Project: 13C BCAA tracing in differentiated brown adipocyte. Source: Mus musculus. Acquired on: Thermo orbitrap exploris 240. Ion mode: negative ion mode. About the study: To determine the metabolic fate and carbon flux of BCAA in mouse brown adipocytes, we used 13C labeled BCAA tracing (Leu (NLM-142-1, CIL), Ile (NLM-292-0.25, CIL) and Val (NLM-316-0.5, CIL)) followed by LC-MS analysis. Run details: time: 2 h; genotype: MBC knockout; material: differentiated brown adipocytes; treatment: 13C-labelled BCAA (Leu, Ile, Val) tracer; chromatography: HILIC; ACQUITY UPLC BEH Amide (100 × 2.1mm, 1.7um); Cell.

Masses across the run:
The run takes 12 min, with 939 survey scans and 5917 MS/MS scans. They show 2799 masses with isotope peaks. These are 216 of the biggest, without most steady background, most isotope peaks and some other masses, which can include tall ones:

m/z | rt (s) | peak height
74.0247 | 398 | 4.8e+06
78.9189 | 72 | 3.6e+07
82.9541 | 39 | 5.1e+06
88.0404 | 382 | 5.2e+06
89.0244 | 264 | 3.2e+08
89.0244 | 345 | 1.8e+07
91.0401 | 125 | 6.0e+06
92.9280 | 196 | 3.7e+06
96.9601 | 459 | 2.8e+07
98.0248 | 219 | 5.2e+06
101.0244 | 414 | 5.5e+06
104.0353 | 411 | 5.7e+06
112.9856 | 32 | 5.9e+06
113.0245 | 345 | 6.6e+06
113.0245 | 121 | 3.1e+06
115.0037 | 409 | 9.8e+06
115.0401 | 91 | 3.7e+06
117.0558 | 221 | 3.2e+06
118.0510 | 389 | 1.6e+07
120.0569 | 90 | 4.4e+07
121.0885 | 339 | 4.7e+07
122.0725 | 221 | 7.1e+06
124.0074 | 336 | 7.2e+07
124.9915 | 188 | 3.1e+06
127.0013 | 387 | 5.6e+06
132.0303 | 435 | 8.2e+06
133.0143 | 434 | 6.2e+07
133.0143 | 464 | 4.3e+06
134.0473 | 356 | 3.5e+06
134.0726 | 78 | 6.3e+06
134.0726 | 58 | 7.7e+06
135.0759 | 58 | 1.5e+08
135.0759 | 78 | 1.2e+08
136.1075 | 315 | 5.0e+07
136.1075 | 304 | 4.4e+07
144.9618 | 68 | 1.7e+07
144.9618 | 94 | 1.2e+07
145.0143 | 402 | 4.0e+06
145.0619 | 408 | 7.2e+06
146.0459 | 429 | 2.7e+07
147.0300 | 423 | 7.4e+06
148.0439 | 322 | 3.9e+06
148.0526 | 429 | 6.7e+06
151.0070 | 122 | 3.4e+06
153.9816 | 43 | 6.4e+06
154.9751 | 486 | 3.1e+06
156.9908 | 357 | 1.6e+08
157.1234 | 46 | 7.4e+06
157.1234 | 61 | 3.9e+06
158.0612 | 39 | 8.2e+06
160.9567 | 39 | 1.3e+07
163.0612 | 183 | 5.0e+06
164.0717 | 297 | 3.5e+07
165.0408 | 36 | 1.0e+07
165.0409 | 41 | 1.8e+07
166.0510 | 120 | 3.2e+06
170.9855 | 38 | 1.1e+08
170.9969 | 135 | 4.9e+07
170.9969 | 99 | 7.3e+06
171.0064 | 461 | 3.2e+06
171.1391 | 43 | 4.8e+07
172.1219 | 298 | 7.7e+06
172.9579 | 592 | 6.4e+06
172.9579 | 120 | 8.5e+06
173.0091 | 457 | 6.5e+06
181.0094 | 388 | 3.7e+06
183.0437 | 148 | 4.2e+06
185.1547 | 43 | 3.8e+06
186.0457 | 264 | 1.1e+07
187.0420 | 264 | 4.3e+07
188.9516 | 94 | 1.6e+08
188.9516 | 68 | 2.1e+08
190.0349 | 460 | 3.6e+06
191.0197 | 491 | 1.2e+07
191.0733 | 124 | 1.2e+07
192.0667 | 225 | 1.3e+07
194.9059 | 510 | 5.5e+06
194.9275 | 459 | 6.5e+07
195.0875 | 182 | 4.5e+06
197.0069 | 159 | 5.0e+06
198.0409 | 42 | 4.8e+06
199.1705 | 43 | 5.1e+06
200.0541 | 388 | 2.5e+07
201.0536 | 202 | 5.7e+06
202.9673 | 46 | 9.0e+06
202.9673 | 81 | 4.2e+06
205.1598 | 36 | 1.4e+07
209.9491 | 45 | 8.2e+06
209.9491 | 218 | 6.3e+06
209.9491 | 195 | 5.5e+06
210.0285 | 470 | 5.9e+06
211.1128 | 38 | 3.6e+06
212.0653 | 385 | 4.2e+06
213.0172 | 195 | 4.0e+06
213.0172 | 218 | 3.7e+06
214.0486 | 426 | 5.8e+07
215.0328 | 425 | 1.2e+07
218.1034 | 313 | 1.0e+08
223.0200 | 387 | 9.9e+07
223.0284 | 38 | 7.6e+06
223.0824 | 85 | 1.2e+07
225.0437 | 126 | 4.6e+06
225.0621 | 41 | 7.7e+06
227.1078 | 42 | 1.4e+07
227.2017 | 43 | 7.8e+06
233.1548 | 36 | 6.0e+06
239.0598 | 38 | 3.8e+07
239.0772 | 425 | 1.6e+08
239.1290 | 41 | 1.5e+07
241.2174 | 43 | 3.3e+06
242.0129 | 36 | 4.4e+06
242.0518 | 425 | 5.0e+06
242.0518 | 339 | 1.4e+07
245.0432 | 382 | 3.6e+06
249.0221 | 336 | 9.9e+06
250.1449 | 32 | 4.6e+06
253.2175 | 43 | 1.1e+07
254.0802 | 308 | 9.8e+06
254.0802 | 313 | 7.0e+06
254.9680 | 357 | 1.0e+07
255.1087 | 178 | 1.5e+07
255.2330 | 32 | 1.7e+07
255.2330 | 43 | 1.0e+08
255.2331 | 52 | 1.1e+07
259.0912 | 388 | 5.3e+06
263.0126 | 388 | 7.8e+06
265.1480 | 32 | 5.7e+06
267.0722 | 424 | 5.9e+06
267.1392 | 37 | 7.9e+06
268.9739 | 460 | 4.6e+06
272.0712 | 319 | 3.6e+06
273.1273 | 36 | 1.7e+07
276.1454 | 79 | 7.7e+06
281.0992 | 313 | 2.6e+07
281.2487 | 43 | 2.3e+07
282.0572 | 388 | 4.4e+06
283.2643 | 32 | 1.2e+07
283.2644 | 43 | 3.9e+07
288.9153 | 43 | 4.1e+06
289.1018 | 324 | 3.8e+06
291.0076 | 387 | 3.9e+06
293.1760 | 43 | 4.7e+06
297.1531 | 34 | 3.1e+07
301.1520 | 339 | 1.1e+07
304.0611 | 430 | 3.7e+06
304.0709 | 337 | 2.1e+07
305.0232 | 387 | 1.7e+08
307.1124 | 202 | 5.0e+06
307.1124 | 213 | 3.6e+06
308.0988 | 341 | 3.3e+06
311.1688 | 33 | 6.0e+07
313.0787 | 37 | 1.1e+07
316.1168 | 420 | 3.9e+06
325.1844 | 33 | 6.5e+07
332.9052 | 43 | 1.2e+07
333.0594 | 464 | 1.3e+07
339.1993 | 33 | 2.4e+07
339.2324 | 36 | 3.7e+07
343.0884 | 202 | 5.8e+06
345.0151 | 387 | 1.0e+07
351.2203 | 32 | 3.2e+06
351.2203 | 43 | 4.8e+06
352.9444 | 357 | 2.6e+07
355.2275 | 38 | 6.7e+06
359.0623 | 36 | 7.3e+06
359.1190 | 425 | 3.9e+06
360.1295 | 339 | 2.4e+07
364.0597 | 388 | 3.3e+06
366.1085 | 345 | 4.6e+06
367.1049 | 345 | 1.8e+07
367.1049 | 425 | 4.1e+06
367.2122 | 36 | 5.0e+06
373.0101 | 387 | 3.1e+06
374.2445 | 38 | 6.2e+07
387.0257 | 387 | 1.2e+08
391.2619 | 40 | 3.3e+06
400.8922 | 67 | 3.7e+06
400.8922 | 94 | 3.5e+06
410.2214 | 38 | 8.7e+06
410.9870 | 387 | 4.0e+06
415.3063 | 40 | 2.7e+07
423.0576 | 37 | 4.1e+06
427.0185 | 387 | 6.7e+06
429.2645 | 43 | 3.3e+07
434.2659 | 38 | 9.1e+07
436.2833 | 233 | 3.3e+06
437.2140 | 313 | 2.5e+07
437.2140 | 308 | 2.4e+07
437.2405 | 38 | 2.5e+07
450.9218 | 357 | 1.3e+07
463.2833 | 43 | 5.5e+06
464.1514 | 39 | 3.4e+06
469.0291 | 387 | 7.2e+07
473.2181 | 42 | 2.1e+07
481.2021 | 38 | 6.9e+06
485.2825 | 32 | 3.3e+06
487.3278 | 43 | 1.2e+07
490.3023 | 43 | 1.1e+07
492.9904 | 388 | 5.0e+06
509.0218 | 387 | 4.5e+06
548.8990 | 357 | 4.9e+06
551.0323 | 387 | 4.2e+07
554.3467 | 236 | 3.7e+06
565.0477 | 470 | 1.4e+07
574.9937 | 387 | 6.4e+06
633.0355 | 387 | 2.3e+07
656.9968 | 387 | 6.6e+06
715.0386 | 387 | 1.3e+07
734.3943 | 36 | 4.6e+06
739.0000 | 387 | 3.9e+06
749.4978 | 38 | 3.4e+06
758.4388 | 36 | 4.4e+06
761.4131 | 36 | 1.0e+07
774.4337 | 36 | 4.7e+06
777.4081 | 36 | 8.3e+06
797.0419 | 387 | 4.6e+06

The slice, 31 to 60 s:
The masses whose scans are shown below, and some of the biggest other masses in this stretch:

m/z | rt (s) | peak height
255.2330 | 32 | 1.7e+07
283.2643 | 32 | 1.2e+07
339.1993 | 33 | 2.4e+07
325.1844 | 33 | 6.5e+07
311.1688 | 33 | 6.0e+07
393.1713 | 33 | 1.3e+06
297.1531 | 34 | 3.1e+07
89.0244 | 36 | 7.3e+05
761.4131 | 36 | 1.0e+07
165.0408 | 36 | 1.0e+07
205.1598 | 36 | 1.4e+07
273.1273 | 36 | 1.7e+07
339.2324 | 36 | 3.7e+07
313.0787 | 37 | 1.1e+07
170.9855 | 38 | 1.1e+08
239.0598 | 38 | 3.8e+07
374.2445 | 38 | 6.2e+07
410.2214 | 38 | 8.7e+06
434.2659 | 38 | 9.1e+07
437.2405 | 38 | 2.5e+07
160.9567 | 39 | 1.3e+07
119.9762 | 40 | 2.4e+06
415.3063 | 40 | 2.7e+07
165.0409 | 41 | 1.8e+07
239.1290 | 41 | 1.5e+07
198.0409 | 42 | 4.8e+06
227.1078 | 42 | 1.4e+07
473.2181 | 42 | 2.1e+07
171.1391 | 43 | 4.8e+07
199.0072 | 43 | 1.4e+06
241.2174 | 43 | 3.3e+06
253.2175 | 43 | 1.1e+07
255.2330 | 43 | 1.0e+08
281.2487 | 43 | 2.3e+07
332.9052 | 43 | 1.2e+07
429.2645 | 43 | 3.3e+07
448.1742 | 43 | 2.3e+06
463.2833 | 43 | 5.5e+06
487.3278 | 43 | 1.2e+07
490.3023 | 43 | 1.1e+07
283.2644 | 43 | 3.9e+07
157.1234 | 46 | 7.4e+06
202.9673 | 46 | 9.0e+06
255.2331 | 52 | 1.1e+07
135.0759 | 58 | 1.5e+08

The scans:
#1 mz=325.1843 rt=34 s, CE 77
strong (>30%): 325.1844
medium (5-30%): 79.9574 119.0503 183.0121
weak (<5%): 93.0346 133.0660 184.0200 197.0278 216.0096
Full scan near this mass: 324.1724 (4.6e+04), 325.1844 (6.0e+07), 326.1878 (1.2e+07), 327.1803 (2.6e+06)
The ion is C18H29O3S-. Likely class: Benzene and substituted derivatives.
Peaks:
m/z 325.1844 precursor
m/z 197.0278 C9H9O3S-
m/z 184.0200 C8H8O3S-•
m/z 183.0121 C8H7O3S-
m/z 119.0503 C8H7O-

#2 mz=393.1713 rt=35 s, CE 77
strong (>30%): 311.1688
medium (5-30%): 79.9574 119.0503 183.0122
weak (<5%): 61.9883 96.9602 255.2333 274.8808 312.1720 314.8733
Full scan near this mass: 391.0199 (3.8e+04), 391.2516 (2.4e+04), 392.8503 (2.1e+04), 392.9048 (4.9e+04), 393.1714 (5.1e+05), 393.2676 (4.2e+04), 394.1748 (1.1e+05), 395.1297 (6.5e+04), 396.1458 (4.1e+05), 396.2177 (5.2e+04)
C19H30NaO5S-; most likely C18H30O3S as [M-H+HCOONa]-. No structure assigned. Likely class: Benzene and substituted derivatives. This ion alone may not settle the call.
Peaks:
m/z 311.1688 C17H27O3S-
m/z 183.0122 C8H7O3S-
m/z 119.0503 C8H7O-

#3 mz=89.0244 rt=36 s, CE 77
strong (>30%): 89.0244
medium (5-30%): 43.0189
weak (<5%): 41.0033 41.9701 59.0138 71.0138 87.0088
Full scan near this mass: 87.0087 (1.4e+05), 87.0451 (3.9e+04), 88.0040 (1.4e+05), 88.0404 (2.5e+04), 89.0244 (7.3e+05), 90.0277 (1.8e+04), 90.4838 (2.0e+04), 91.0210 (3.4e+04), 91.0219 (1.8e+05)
The ion is C3H5O3-.
Peaks:
m/z 89.0244 precursor
m/z 71.0138 C3H3O2-
m/z 59.0138 C2H3O2-
m/z 43.0189 C2H3O-
m/z 41.0033 C2HO-

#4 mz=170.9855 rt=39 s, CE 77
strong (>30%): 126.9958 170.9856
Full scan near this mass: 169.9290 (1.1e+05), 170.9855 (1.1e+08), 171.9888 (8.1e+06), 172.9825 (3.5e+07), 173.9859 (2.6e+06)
C7H4ClO3-; most likely C7H5ClO3 as [M-H]-. No structure assigned.
Structure candidates for C7H5ClO3 [M-H]-, most likely first:
5-chlorosalicylic acid, O=C(O)c1cc(Cl)ccc1O 0.29
4-Chlorosalicylic acid, O=C(O)c1ccc(Cl)cc1O 0.06
3-chloro-2-hydroxybenzoic acid, O=C(O)c1cccc(Cl)c1O 0.05
none of these 0.60
Peaks:
m/z 170.9856 precursor
m/z 126.9958 C6H4ClO-

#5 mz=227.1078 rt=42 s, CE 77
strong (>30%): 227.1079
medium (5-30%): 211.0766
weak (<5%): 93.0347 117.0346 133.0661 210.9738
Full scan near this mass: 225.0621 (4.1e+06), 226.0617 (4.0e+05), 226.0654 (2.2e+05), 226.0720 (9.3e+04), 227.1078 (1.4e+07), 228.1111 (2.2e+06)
The ion is C15H15O2-.
Peaks:
m/z 227.1079 precursor
m/z 211.0766 C14H11O2-
m/z 133.0661 C9H9O-
m/z 117.0346 C8H5O-
m/z 93.0347 C6H5O-

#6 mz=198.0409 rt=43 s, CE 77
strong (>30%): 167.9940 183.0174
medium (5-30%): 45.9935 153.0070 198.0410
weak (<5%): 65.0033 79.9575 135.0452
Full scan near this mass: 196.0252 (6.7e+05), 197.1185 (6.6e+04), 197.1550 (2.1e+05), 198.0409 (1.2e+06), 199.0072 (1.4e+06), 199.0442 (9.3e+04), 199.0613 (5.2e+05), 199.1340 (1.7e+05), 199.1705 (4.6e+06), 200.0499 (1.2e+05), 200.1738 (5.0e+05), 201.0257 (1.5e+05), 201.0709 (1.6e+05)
The ion is C8H8NO5-.
Peaks:
m/z 198.0410 precursor
m/z 183.0174 C7H5NO5-•

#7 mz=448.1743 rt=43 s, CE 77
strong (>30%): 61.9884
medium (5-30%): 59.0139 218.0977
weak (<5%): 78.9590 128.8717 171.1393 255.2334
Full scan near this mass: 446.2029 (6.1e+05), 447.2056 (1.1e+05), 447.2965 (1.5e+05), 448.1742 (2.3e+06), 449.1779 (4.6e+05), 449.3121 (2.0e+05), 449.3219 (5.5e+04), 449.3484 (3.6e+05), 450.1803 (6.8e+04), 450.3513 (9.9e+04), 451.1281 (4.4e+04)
Precursor ion composition C19H31NO9P-; no structure assigned.
Peaks:
m/z 255.2334 C16H31O2-
m/z 218.0977 C16H12N-
m/z 59.0139 C2H3O2-

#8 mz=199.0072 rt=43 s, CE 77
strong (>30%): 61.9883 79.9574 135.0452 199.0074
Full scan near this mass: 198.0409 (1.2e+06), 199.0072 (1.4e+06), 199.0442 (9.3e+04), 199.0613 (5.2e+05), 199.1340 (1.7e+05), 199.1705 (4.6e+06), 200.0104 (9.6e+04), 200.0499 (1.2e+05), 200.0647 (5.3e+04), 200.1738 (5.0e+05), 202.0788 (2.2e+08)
The ion is C8H7O4S-.
Peaks:
m/z 199.0074 precursor
m/z 135.0452 C8H7O2-

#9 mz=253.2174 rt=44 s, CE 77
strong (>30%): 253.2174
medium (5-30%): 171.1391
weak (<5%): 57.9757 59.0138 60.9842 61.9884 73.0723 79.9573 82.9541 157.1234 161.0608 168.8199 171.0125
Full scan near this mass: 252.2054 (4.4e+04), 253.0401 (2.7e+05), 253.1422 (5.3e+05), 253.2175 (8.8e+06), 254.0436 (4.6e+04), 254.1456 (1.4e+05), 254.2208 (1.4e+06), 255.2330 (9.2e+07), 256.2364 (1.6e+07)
The ion is C16H29O2-.
Peaks:
m/z 253.2174 precursor
m/z 171.1391 C10H19O2-
m/z 157.1234 C9H17O2-
m/z 59.0138 C2H3O2-

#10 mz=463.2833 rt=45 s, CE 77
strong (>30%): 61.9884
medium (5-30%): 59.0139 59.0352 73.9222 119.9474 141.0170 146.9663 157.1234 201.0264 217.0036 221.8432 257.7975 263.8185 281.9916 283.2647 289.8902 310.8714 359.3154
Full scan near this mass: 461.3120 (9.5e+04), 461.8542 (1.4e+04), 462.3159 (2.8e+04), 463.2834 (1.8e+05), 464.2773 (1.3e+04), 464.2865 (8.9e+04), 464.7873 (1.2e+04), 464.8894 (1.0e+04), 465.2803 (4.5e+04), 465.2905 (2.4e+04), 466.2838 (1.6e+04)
By mass alone: 157.1234 C9H17O2-, 59.0139 C2H3O2-.

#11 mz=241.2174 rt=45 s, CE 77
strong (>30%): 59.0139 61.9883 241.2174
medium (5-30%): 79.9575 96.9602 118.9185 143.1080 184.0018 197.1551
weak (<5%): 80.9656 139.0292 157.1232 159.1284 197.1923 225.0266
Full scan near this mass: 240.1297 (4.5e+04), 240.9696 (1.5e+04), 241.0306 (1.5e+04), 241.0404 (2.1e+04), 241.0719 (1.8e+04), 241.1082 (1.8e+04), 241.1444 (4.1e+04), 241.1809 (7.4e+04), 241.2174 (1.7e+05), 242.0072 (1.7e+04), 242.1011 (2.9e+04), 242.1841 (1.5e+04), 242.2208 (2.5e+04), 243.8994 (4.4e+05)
The ion is C15H29O2-. The spectrum may be mixed.

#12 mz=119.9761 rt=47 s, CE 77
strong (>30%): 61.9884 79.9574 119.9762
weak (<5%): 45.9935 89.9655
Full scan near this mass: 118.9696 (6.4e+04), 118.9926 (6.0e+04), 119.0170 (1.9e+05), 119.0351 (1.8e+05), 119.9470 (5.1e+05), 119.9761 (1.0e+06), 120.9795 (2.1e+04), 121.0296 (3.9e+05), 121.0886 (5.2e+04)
The ion is C2H2NO3S-.

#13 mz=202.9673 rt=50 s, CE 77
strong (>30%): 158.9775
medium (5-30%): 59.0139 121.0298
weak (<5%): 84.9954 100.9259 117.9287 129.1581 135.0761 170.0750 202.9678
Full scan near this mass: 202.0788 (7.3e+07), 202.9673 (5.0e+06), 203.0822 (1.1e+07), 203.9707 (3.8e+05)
C8H5Cl2O2-; most likely C8H6Cl2O2 as [M-H]-. No structure assigned.
Peaks:
m/z 202.9678 precursor
m/z 158.9775 C7H5Cl2-
m/z 121.0298 C7H5O2-
m/z 59.0139 C2H3O2-

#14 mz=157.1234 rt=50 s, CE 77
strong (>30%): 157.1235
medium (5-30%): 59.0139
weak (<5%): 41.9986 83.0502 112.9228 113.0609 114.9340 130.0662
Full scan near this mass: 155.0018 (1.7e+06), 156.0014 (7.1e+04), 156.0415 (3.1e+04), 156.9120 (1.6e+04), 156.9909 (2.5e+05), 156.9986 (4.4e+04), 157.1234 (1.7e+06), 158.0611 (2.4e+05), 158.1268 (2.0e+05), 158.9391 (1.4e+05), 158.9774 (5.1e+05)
C9H17O2-; most likely C9H18O2 as [M-H]-. No structure assigned.
Peaks:
m/z 157.1235 precursor
m/z 59.0139 C2H3O2-

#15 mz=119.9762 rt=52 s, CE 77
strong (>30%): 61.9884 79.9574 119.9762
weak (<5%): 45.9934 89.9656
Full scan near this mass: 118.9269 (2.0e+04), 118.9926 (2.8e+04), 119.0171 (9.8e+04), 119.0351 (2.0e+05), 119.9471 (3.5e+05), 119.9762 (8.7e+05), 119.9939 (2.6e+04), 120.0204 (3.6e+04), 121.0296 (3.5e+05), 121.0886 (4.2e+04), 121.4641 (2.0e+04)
The ion is C2H2NO3S-.

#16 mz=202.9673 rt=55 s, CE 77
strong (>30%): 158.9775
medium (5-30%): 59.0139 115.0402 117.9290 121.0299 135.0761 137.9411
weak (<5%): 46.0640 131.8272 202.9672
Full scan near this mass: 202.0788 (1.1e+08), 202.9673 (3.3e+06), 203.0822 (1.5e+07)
C8H5Cl2O2-; most likely C8H6Cl2O2 as [M-H]-. No structure assigned.
Peaks:
m/z 202.9672 precursor
m/z 158.9775 C7H5Cl2-
m/z 121.0299 C7H5O2-
m/z 59.0139 C2H3O2-

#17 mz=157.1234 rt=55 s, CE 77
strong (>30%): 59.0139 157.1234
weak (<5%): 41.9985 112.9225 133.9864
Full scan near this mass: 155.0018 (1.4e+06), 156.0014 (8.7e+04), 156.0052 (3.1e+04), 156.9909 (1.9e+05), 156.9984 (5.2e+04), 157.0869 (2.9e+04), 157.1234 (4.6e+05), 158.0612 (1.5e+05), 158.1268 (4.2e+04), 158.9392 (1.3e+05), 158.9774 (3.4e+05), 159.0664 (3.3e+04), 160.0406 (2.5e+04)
C9H17O2-; most likely C9H18O2 as [M-H]-. No structure assigned.
Structure candidates for C9H18O2 [M-H]-, most likely first:
Heptyl acetate, CCCCCCCOC(C)=O 0.17
3-ethyl-3,4-dimethylpentanoic acid, CCC(C)(CC(=O)O)C(C)C 0.06
3,5,5-trimethyl-hexanoic acid, CC(CC(=O)O)CC(C)(C)C 0.05
none of these 0.72
Peaks:
m/z 157.1234 precursor
m/z 59.0139 C2H3O2-

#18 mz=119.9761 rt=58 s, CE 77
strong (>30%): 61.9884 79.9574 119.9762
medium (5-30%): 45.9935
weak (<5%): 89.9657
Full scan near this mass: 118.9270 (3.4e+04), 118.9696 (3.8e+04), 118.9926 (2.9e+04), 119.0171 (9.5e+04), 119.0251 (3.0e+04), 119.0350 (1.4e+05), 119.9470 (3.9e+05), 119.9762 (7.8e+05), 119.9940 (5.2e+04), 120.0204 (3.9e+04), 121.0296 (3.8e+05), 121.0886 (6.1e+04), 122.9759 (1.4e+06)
The ion is C2H2NO3S-.

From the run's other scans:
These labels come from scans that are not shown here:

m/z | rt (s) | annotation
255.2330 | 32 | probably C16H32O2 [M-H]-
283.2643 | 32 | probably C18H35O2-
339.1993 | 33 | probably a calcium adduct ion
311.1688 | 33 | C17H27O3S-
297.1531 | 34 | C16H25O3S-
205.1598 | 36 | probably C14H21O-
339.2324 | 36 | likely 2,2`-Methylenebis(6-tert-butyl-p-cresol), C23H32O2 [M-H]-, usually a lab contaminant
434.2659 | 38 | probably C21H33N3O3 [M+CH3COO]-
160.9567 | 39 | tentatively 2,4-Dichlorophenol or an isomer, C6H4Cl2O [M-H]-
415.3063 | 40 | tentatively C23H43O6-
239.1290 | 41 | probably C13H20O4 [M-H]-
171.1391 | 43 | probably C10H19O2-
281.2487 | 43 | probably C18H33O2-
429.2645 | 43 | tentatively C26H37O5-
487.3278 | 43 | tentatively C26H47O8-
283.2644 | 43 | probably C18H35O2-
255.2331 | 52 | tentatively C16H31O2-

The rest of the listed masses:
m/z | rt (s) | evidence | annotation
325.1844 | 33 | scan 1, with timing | probably [M-H]- of the molecule that gives 393.1713 (C18H30O3S)
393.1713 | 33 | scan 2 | probably C18H30O3S [M-H+HCOONa]-
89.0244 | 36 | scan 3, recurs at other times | C3H5O3- (perhaps background, or a peak's tail)
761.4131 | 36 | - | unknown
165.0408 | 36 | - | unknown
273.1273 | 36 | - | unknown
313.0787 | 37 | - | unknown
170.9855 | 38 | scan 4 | probably C7H5ClO3 [M-H]-
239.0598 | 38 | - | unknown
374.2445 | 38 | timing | probably [M-H]- of the molecule that gives 434.2659 (C21H33N3O3)
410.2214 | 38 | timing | probably [M+Cl]- of the molecule that gives 434.2659 (C21H33N3O3)
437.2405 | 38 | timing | probably [M+NO3]- of the molecule that gives 434.2659 (C21H33N3O3)
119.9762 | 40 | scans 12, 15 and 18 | C2H2NO3S-
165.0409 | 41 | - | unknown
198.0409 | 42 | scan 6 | C8H8NO5-
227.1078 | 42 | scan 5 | C15H15O2-
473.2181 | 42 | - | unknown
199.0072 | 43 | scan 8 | C8H7O4S-
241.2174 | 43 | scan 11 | probably C15H29O2- (the spectrum may be mixed)
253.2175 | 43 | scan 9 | C16H29O2-
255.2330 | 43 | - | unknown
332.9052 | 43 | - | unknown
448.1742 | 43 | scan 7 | C19H31NO9P-
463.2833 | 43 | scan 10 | unknown
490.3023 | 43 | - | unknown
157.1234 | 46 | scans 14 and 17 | probably C9H18O2 [M-H]-
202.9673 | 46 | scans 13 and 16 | probably C8H6Cl2O2 [M-H]-
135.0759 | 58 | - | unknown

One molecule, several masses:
- At 33 s, 2 masses probably come from one molecule, C18H30O3S: 393.1713 [M-H+HCOONa]- and 325.1844 [M-H]-.
- At 38 s, 4 masses probably come from one molecule, C21H33N3O3: 434.2659 [M+CH3COO]-, 374.2445 [M-H]-, 410.2214 [M+Cl]- and 437.2405 [M+NO3]-.